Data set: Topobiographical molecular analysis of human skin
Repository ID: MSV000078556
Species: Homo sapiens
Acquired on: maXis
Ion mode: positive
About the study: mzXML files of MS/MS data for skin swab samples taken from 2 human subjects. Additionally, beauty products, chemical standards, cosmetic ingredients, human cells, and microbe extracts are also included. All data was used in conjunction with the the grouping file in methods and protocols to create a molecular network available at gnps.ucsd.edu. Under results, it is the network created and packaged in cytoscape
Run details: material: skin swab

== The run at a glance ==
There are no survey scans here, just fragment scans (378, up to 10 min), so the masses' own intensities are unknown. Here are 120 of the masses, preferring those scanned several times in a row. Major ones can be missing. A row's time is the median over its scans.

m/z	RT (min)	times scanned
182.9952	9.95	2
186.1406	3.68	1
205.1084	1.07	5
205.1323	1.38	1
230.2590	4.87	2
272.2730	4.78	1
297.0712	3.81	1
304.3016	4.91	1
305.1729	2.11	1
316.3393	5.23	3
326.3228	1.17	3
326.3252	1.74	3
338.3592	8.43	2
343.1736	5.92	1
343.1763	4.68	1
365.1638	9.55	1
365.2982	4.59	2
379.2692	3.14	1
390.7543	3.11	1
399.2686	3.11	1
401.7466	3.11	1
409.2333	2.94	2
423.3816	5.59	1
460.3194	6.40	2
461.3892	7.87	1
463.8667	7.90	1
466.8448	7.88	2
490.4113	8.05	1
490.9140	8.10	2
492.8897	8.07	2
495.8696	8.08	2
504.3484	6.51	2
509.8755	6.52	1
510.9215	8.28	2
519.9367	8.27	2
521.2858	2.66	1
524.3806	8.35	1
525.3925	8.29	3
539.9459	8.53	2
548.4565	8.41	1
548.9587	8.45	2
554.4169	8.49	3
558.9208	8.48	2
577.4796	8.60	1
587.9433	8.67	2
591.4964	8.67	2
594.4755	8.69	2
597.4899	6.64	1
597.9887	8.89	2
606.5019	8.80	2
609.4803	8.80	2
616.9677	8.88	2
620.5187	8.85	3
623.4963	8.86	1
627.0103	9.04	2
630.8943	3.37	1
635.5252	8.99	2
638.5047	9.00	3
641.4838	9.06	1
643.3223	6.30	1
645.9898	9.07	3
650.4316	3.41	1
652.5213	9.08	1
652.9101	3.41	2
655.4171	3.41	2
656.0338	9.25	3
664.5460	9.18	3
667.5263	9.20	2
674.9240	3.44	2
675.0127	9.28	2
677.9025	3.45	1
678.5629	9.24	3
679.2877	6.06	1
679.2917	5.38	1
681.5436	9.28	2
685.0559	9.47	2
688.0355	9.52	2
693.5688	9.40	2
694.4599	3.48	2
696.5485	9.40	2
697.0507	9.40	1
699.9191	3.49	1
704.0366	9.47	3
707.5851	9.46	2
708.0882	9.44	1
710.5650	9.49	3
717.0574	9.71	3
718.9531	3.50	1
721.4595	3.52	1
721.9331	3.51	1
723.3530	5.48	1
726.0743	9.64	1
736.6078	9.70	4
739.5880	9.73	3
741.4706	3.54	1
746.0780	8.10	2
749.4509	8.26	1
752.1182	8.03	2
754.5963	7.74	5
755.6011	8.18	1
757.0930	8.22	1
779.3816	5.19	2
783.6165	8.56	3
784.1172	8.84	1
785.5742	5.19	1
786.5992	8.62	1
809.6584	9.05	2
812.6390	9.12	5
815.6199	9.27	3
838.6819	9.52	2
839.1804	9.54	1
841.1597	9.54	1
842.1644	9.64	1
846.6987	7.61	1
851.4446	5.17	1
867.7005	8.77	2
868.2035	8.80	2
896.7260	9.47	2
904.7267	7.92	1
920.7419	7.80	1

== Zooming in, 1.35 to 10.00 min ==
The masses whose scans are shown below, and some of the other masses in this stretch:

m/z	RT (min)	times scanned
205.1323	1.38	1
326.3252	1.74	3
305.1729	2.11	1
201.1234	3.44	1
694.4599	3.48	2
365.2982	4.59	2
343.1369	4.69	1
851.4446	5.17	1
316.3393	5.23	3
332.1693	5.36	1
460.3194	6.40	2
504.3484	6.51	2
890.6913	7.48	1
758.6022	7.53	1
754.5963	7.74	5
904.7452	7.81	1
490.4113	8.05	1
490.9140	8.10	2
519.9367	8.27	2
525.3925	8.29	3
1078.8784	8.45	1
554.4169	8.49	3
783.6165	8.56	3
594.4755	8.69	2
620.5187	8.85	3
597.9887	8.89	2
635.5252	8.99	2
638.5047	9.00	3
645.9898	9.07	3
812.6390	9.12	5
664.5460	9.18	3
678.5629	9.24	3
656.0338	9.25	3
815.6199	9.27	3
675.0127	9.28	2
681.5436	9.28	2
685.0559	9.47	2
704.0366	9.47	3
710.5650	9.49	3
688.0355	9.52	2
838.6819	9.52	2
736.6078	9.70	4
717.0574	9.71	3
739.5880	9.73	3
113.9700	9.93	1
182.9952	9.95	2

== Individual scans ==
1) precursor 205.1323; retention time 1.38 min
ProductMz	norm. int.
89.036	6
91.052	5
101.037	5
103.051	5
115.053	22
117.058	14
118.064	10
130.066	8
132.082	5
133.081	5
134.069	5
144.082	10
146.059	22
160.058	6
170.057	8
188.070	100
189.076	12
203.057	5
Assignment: Tentative composition C12H17N2O+. Much of the strong signal is not assigned to this ion.

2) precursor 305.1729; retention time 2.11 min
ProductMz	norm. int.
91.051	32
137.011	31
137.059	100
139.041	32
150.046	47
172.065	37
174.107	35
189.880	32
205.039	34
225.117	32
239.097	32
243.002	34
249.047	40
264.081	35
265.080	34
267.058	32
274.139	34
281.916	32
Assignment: Tentative composition C18H25O4+. A better scan would help confirm this.

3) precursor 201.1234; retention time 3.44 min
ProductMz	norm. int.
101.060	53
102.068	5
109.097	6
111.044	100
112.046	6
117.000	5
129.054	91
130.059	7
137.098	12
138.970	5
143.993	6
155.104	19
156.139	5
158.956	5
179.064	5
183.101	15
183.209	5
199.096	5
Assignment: Tentative composition C9H17N2O3+.
Peak assignments:
101.060 C5H9O2+ (loss of C4H8N2O)
111.044 C6H7O2+ (loss of C3H10N2O)
129.054 C6H9O3+ (loss of C3H8N2)

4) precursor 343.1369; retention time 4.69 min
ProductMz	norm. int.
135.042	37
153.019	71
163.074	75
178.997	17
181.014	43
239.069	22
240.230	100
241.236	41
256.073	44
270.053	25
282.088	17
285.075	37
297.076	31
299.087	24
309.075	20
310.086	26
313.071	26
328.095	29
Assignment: Reads as metal adduct ion.

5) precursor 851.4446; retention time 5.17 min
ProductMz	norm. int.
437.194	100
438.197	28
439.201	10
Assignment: Tentatively Asimadoline, CN(C(=O)C(c1ccccc1)c1ccccc1)C(CN1CCC(O)C1)c1ccccc1 or a related isomer (C27H30N2O2, [2M+Na]+). Another ion of the same compound would help confirm this.

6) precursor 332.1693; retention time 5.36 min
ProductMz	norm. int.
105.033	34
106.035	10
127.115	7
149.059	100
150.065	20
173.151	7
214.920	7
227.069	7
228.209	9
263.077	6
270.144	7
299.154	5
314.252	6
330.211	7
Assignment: Tentative composition C15H26NO7+. This spectrum alone may not be enough to confirm it.
Peak assignments:
105.033 C7H5O+
149.059 C9H9O2+

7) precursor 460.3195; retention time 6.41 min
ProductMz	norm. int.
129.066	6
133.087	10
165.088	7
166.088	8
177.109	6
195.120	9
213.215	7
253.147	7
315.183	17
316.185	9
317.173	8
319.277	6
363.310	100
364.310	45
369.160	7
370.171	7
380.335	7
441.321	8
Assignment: Tentative composition C22H47NNaO7+. Another ion of the same compound would help confirm this.
Peak assignments:
195.120 C8H19O5+
363.310 C20H43O5+ (loss of C2H4NNaO2)

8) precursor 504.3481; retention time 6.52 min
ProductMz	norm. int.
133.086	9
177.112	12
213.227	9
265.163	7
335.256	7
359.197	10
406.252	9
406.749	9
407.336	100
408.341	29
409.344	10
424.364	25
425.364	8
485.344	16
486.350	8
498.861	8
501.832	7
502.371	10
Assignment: Tentative composition C24H51NNaO8+. Another ion of the same compound would help confirm this.
Peak assignments:
133.086 C6H13O3+
177.112 C8H17O4+
265.163 C12H25O6+
335.256 C21H35O3+
407.336 C22H47O6+ (loss of C2H4NNaO2)

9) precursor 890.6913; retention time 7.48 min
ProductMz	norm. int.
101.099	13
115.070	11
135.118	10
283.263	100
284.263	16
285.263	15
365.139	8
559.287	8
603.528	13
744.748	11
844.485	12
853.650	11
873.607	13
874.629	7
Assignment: Tentative composition C49H97NO10P+.
Peak assignments:
283.263 C18H35O2+
603.528 C39H71O4+

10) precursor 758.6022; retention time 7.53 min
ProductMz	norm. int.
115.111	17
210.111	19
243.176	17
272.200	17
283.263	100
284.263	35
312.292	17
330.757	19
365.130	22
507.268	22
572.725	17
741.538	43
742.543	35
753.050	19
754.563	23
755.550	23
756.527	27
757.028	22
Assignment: Tentative composition C43H85NO7P+. A better scan would help confirm this.

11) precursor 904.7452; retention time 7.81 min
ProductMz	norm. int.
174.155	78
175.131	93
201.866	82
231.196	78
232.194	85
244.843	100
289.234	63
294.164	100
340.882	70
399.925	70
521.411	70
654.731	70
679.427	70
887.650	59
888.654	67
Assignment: Tentative composition C58H98NO6+. A better scan would help confirm this.

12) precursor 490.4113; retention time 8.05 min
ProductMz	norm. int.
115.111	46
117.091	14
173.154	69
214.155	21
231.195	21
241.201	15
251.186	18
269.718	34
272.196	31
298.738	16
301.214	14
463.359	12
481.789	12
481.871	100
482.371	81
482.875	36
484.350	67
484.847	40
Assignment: Tentative composition C27H56NO6+. A better scan would help confirm this. Much of the strong signal is not assigned to this ion.

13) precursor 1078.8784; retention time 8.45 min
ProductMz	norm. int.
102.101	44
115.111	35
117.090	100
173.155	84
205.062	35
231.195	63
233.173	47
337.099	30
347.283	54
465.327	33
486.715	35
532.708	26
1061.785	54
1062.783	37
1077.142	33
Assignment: Tentative composition C71H116NO6+. A better scan would help confirm this.
Peak assignments:
115.111 C7H15O+
117.090 C6H13O2+
205.062 C15H9O+
231.195 C13H27O3+
233.173 C12H25O4+

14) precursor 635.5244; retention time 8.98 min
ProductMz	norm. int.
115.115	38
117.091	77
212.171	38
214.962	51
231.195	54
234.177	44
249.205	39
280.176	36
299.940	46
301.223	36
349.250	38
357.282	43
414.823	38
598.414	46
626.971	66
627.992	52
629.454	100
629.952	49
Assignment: Tentative composition C39H71O6+.

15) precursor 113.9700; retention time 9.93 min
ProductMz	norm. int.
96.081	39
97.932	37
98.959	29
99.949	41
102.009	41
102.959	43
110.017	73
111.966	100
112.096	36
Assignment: Reads as inorganic or metal-containing ion. A better scan would help confirm this.

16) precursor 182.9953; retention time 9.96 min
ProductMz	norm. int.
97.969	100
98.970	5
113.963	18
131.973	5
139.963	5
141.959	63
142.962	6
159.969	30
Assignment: Reads as inorganic or metal-containing ion.

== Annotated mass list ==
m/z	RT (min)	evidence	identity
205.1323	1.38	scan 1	tentatively C12H17N2O+ (the spectrum may be mixed)
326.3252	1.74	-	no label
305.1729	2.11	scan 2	tentatively C18H25O4+
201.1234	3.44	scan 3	tentatively C9H17N2O3+
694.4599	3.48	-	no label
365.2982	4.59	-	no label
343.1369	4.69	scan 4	probably a metal adduct ion
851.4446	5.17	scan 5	tentatively Asimadoline or an isomer, C27H30N2O2 [2M+Na]+
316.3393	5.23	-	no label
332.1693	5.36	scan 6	tentatively C15H26NO7+
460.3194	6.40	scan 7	tentatively C22H47NNaO7+
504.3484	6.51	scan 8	tentatively C24H51NNaO8+
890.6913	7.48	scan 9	tentatively C49H97NO10P+
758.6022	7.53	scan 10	tentatively C43H85NO7P+
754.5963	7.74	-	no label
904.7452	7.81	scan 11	tentatively C58H98NO6+
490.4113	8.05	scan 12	tentatively C27H56NO6+ (the spectrum may be mixed)
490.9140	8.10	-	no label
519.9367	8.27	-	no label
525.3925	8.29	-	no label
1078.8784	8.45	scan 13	tentatively C71H116NO6+
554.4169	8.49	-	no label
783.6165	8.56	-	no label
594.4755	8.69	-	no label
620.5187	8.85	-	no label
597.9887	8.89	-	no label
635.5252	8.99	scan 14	tentatively C39H71O6+
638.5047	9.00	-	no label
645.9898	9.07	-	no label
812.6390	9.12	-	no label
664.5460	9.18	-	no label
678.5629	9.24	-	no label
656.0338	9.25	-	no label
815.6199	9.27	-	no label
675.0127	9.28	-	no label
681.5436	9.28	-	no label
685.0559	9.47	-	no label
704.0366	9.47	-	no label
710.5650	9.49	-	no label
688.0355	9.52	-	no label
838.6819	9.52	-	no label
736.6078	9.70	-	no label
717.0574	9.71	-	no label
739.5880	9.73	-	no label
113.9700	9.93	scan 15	probably an inorganic or metal-containing ion
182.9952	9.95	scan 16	probably an inorganic or metal-containing ion